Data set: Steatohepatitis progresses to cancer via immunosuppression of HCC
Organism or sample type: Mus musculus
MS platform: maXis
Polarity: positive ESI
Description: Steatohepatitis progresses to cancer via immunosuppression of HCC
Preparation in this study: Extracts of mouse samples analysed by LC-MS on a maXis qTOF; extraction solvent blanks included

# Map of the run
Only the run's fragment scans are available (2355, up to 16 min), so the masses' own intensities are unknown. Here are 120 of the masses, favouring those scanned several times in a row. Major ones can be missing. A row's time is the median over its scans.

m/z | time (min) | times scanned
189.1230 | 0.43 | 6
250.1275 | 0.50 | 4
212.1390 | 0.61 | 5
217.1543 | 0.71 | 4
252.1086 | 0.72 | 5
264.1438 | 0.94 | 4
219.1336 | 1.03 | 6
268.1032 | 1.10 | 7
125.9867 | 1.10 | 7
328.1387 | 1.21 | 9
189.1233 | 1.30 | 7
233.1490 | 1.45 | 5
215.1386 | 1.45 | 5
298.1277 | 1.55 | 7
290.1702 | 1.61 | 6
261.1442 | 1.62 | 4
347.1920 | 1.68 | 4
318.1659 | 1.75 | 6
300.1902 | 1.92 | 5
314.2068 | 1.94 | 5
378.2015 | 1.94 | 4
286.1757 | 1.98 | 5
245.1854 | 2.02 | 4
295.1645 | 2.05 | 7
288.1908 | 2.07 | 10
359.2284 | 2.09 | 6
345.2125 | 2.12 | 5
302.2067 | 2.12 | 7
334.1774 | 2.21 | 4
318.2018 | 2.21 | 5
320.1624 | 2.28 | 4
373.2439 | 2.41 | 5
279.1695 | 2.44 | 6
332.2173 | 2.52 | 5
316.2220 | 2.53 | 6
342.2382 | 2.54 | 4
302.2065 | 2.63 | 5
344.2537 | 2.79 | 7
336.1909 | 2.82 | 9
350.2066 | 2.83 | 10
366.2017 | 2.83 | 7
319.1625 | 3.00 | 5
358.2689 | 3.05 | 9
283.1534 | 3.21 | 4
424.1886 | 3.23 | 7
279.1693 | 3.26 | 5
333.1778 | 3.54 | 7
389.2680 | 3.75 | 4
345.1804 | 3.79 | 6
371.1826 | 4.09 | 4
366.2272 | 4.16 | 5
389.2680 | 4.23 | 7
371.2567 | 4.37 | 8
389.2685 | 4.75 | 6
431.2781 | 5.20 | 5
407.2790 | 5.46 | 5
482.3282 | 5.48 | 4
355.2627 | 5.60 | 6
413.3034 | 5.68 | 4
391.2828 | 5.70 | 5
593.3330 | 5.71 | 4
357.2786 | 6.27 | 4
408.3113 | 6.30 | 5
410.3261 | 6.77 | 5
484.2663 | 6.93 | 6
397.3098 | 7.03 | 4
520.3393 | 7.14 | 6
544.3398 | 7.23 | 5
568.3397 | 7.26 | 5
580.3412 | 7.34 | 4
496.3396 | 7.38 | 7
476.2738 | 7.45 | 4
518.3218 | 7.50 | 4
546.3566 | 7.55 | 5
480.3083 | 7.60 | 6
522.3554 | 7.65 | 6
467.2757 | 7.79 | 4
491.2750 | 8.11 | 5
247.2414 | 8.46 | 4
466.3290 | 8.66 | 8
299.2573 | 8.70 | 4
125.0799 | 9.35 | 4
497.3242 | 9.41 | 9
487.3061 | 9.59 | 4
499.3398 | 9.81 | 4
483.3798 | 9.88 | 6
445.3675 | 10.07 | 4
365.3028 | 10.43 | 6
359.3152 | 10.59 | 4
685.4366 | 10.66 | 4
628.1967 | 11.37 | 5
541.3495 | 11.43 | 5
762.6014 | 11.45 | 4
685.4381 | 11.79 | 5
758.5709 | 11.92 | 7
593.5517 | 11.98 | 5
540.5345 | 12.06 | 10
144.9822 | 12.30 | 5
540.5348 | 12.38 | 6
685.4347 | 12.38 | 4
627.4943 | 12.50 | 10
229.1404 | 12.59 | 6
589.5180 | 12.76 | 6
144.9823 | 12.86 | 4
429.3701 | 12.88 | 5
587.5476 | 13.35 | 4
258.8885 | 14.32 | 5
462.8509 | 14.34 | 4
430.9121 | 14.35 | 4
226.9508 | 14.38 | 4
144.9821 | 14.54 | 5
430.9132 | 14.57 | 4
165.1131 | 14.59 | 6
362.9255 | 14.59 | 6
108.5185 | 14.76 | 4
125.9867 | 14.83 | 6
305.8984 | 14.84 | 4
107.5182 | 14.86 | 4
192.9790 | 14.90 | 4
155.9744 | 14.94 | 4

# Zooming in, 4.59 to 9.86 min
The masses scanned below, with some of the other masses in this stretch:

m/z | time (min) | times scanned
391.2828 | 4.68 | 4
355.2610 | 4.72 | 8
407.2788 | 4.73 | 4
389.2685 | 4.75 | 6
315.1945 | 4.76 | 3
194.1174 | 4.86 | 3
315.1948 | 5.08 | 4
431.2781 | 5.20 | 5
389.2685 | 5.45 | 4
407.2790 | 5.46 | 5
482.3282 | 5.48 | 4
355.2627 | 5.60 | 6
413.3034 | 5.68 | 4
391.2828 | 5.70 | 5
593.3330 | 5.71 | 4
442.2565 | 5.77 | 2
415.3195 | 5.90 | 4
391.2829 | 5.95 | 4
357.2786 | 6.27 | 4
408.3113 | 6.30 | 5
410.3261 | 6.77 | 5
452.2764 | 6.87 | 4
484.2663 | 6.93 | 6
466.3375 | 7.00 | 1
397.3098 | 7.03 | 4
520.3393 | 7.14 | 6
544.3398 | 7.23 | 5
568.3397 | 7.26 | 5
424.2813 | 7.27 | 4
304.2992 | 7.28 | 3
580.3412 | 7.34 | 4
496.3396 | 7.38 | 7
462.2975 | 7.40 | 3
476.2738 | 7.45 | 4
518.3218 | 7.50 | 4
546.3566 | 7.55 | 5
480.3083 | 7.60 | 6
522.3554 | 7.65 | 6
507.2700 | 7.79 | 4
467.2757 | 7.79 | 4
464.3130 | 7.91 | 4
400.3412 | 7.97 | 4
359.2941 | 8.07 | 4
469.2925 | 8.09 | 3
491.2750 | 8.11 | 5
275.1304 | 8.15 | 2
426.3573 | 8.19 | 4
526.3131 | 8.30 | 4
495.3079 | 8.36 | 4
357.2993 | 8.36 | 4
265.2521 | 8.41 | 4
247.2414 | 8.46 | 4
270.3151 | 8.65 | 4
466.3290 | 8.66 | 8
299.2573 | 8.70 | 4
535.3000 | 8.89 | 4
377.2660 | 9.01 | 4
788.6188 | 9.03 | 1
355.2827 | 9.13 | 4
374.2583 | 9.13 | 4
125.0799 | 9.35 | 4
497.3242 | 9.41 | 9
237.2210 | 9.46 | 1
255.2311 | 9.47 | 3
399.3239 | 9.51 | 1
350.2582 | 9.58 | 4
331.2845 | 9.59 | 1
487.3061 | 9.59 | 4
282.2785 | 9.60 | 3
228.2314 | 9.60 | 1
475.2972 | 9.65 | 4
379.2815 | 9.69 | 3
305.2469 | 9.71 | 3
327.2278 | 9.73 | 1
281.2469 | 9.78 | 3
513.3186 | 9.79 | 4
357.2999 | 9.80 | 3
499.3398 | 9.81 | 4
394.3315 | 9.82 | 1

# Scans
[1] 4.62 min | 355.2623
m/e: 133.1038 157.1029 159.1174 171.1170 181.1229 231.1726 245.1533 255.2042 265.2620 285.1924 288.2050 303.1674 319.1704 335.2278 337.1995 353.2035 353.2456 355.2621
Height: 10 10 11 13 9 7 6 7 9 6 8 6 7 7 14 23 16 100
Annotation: Assigned product ions: 171.1170 C13H15+, 159.1174 C12H15+. Ion formula probably C24H35O2+.

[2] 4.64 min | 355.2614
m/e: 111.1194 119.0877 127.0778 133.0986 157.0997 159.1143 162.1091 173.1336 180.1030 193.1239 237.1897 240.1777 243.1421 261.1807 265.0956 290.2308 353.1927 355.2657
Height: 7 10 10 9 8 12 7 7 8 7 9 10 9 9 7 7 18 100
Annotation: Ion formula probably C24H35O2+. This scan alone may not settle the call.

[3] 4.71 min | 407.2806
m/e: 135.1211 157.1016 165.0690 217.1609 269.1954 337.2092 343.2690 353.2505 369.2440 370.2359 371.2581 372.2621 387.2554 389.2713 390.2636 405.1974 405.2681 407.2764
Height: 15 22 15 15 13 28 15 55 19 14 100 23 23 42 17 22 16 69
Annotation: Neutral losses: H2O to 389.2713, 3 H2O to 353.2505. Fragments with one fitting formula: 157.1016 C12H13+. No confident formula. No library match.

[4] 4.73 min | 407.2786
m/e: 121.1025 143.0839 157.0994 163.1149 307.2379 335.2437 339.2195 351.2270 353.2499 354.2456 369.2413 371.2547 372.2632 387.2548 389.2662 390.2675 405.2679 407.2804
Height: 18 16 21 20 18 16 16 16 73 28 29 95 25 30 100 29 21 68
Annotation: Neutral losses: 3 H2O to 353.2499, C5H8 to 339.2195. Peaks explained: 353.2499 C24H33O2+, 339.2195 C19H31O5+, 121.1025 C9H13+. Composition C24H39O5+; not identified further.

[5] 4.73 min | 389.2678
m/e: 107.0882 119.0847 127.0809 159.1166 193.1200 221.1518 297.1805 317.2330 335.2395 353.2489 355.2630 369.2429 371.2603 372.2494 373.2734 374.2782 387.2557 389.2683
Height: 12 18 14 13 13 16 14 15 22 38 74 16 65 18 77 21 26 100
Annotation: Neutral losses: H2O to 371.2603, 2 H2O to 353.2489, 3 H2O to 335.2395. Peaks explained: 371.2603 C24H35O3+, 353.2489 C24H33O2+, 335.2395 C24H31O+. Composition C24H37O4+; not identified further.

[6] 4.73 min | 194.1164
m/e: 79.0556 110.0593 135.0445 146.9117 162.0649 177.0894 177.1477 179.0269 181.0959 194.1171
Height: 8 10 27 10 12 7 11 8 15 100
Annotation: Neutral losses: C3H9N to 135.0445. Ion formula probably C11H16NO2+.

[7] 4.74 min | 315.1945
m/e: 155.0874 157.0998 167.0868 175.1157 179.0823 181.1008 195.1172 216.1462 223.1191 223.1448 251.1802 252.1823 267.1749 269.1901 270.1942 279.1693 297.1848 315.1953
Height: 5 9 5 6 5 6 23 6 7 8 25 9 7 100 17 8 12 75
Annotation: Neutral losses: H2O to 297.1848, CH2O2 to 269.1901, CH2O2 + H2O to 251.1802. Assigned product ions: 297.1848 C20H25O2+, 269.1901 C19H25O+, 267.1749 C19H23O+, 251.1802 C19H23+, 195.1172 C15H15+, 181.1008 C14H13+. Ion C20H27O3+, likely [M+H]+ of C20H26O3; structure open. Class: Prenol lipids.

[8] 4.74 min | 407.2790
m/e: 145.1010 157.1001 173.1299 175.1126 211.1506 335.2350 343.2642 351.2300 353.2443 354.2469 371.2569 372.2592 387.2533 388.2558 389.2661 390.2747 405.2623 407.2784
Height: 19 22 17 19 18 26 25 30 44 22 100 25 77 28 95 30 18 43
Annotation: Neutral losses: CH2O2 + H2O to 343.2642. Composition C24H39O5+; not identified further. This scan alone may not settle the call.

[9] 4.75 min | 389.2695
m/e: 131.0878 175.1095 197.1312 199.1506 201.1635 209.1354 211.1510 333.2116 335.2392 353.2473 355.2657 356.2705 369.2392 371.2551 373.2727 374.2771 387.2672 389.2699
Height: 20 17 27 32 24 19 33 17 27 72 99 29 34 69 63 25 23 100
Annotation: Neutral losses: 3 H2O to 335.2392. Assigned product ions: 353.2473 C24H33O2+, 335.2392 C24H31O+, 201.1635 C15H21+. Ion formula probably C24H37O4+.

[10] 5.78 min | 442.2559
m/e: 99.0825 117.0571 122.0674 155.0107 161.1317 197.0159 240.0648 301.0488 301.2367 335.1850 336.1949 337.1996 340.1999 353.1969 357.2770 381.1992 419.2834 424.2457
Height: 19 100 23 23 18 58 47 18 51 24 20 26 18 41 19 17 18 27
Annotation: Neutral losses: H2O to 424.2457, C2H8NO4P to 301.2367. No confident formula. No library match.

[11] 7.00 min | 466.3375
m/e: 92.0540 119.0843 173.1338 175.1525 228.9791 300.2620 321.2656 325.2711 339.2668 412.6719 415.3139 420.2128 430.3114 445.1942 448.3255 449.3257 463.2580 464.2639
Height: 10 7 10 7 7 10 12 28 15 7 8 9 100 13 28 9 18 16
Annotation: Ion formula probably C27H48NO3S+. This scan alone may not settle the call.

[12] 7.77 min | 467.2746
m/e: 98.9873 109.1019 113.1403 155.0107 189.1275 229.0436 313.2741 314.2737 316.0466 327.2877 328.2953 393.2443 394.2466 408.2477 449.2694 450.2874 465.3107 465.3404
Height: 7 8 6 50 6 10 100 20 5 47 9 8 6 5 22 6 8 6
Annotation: Composition C22H44O8P+; not identified further. Class: Glycerophospholipids.

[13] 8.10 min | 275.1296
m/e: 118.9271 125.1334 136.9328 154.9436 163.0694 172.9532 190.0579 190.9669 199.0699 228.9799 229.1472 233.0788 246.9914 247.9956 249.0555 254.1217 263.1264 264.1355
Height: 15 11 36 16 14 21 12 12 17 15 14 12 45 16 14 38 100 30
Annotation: No confident formula. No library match.

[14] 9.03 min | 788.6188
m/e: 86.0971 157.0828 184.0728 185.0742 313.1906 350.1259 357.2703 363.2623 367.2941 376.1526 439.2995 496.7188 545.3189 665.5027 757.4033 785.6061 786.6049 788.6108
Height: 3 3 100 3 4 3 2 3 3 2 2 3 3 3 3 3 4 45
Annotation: Ion C44H87NO8P+, likely [M+H]+ of C44H86NO8P; structure open. This scan alone may not settle the call.

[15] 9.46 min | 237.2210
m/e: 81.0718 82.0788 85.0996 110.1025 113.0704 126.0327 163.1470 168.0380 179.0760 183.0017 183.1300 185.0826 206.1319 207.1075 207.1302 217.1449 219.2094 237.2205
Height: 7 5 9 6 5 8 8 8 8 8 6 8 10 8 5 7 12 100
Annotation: Ion formula probably C16H29O+.

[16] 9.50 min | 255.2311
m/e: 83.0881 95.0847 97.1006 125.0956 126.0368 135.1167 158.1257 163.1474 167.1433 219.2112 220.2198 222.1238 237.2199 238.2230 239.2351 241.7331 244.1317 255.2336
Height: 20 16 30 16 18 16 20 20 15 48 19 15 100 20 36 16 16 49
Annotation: Neutral losses: 2 H2O to 219.2112. Assigned ions: 219.2112 C16H27+, 125.0956 C8H13O+, 97.1006 C7H13+. Composition C16H31O2+; not identified further.

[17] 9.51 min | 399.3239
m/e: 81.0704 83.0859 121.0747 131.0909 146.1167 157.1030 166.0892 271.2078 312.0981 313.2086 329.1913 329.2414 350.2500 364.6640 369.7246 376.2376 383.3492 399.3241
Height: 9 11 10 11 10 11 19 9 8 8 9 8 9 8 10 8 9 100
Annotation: Ion formula probably C27H43O2+. This scan alone may not settle the call.

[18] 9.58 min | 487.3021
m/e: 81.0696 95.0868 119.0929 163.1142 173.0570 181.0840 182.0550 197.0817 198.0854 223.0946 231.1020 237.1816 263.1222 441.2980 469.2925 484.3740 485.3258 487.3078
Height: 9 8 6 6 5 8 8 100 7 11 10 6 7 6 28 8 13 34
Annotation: Neutral losses: H2O to 469.2925. Fragment formulas: 469.2925 C27H42NaO5+, 223.0946 C10H16NaO4+, 197.0817 C10H13O4+. Ion formula probably C27H44NaO6+.

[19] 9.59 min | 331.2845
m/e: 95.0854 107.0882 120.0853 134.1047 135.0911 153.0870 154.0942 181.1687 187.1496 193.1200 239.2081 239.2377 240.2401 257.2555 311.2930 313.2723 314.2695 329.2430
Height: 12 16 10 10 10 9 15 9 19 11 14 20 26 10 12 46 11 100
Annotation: Fragments: 239.2377 C16H31O+, 95.0854 C7H11+. Ion formula probably C19H39O4+. Some main peaks are unassigned, so the spectrum may be mixed.

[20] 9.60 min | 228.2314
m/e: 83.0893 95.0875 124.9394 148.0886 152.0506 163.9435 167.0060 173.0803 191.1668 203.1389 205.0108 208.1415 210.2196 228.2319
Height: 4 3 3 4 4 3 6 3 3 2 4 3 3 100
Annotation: Ion formula probably C14H30NO+. This scan alone may not settle the call.

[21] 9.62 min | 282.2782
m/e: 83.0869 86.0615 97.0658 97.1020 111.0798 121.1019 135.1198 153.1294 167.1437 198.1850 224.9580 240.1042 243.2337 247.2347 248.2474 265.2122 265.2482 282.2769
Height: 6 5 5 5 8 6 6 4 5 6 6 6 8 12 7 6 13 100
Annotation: Fragments with one fitting formula: 97.1020 C7H13+, 97.0658 C6H9O+. No confident formula. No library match.

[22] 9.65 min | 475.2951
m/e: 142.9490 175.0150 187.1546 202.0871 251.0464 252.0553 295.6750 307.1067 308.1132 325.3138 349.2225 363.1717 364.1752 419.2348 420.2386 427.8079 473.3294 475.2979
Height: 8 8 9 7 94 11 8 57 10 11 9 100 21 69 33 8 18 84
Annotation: Neutral losses: C4H8 to 419.2348. [M+H]+ of C28H43O4P; best candidate, uncertain: bis(2,4-ditert-butylphenyl) hydrogen phosphate, CC(C)(C)c1ccc(OP(=O)(O)Oc2ccc(C(C)(C)C)cc2C(C)(C)C)c(C(C)(C)C)c1. This scan alone may not settle the call.
Chance of each structure for C28H43O4P [M+H]+:
- bis(2,4-ditert-butylphenyl) hydrogen phosphate, CC(C)(C)c1ccc(OP(=O)(O)Oc2ccc(C(C)(C)C)cc2C(C)(C)C)c(C(C)(C)C)c1, p=52%
- bis(3,5-ditert-butylphenyl) hydrogen phosphate, CC(C)(C)c1cc(OP(=O)(O)Oc2cc(C(C)(C)C)cc(C(C)(C)C)c2)cc(C(C)(C)C)c1, p=3%
- other, p=45%

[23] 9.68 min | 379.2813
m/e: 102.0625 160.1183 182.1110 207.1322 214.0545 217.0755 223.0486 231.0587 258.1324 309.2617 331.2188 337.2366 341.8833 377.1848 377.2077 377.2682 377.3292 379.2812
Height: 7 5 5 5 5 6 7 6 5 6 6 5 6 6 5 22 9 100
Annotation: Neutral losses: C3H6 to 337.2366. Ion formula probably C21H40NaO4+. Another ion of the same compound would help confirm this.

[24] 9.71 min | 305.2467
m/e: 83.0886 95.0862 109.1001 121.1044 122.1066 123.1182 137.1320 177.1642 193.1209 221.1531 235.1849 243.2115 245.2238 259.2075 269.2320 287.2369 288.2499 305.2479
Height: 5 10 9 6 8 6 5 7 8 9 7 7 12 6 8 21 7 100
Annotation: Neutral losses: H2O to 287.2369, C2H6O to 259.2075. Assigned ions: 287.2369 C20H31O+, 95.0862 C7H11+. Composition C20H33O2+; not identified further.

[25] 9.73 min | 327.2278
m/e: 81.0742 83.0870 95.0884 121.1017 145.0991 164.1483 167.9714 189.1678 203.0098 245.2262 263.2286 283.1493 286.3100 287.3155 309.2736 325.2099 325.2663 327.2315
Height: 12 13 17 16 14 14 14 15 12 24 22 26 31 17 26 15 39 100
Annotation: Composition C20H32NaO2+; not identified further. Another ion of the same compound would help confirm this. Some main peaks are unassigned, so the spectrum may be mixed.

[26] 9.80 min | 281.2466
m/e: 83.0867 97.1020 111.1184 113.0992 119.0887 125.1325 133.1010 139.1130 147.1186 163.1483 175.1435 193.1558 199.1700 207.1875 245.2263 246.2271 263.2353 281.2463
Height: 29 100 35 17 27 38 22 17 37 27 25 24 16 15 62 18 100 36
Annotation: Neutral losses: 2 H2O to 245.2263. Assigned ions: 245.2263 C18H29+, 125.1325 C9H17+, 97.1020 C7H13+, 83.0867 C6H11+. Tentatively the lipid FA 18:2 (C18H32O2, [M+H]+).

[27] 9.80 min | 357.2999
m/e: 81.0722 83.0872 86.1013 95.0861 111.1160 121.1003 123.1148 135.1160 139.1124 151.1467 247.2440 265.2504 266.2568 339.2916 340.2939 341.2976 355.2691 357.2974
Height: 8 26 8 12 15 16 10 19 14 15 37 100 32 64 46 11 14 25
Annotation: Neutral losses: H2O to 339.2916. Composition C21H41O4+; not identified further. This scan alone may not settle the call.

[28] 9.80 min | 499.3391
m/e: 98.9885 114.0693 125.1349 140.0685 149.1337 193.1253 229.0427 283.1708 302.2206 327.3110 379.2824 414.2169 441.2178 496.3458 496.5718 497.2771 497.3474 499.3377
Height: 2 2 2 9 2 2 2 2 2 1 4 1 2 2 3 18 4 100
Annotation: Fragments with one fitting formula: 149.1337 C11H17+. No confident formula. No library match.

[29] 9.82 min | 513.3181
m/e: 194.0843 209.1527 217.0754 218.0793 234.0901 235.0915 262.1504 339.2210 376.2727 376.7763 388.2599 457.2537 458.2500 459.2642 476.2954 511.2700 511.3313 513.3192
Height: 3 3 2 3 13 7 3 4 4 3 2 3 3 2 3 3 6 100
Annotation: Ion formula probably C29H46NaO6+. This scan alone may not settle the call.

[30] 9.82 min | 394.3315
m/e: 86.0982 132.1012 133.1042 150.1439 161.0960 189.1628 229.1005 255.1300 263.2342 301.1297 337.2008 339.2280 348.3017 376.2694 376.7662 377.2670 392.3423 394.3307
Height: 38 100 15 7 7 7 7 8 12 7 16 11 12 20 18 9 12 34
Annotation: Composition C24H44NO3+; not identified further.

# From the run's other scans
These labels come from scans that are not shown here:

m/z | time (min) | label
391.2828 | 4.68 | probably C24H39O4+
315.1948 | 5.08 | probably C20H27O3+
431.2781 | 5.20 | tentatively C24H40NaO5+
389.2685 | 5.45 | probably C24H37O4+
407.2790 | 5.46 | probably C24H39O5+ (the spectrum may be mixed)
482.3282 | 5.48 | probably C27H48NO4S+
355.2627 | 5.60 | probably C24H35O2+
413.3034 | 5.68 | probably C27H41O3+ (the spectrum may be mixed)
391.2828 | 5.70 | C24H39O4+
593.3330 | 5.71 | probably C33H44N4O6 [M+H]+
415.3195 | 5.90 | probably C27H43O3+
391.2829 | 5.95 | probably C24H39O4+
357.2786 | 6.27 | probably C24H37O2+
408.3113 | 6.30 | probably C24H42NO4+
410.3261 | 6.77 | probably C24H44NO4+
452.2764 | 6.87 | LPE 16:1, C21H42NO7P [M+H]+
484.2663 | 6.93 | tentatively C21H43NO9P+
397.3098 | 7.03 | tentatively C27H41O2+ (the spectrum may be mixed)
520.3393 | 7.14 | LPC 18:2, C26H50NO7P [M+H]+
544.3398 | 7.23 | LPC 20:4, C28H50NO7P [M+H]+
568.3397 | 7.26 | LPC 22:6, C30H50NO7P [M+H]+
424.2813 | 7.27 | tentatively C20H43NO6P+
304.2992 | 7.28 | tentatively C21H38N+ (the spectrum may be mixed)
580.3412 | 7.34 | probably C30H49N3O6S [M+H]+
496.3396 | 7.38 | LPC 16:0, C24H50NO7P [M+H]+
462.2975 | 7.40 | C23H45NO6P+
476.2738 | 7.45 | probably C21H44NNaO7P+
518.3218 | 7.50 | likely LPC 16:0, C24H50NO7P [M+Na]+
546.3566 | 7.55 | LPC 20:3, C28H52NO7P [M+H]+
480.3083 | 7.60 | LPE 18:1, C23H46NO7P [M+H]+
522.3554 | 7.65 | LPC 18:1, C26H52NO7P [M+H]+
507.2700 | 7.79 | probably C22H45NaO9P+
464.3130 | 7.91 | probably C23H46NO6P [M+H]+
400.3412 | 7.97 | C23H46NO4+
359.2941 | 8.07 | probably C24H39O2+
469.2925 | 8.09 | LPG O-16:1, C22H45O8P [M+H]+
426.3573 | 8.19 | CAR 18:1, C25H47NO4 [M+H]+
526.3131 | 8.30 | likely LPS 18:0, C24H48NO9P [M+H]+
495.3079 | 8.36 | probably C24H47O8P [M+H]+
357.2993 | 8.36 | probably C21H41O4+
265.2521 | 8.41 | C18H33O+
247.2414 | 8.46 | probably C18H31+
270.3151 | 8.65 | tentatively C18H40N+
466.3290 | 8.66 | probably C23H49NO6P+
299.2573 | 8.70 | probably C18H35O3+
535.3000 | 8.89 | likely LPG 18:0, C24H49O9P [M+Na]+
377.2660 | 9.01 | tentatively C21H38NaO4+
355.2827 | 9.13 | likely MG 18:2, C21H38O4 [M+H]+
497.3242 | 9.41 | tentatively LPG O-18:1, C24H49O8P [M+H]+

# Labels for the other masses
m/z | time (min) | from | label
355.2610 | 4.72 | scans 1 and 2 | tentatively C24H35O2+
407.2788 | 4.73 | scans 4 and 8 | probably C24H39O5+
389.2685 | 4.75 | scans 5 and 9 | probably C24H37O4+
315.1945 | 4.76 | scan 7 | probably C20H26O3 [M+H]+
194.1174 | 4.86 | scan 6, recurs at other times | tentatively C11H16NO2+ (perhaps background, or a peak's tail)
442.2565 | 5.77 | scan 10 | no label
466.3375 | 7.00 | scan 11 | tentatively C27H48NO3S+
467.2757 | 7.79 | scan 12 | C22H44O8P+
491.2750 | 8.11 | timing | probably [M+Na]+ of the molecule that gives 469.2925 (LPG O-16:1)
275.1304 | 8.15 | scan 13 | no label
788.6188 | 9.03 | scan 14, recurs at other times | probably C44H86NO8P [M+H]+ (perhaps background, or a peak's tail)
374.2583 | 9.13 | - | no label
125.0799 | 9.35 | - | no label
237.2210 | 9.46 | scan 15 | tentatively C16H29O+
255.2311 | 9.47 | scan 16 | probably C16H31O2+
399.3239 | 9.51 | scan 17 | tentatively C27H43O2+
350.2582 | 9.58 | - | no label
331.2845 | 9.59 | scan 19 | tentatively C19H39O4+ (the spectrum may be mixed)
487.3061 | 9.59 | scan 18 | tentatively C27H44NaO6+
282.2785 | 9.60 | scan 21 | no label
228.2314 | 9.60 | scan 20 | tentatively C14H30NO+
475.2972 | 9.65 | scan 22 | tentatively bis(2,4-ditert-butylphenyl) hydrogen phosphate, C28H43O4P [M+H]+, usually a lab contaminant
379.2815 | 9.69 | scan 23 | tentatively C21H40NaO4+
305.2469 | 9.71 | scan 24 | probably C20H33O2+
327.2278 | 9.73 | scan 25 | probably C20H32NaO2+ (the spectrum may be mixed)
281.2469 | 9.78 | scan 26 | tentatively FA 18:2, C18H32O2 [M+H]+
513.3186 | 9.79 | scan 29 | tentatively C29H46NaO6+
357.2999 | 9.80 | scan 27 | probably C21H41O4+
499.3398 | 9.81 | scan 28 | no label
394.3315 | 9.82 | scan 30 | probably C24H44NO3+

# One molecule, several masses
- At 8.09 min, 2 masses probably come from one molecule, LPG O-16:1 (C22H45O8P): 469.2925 [M+H]+ and 491.2750 [M+Na]+.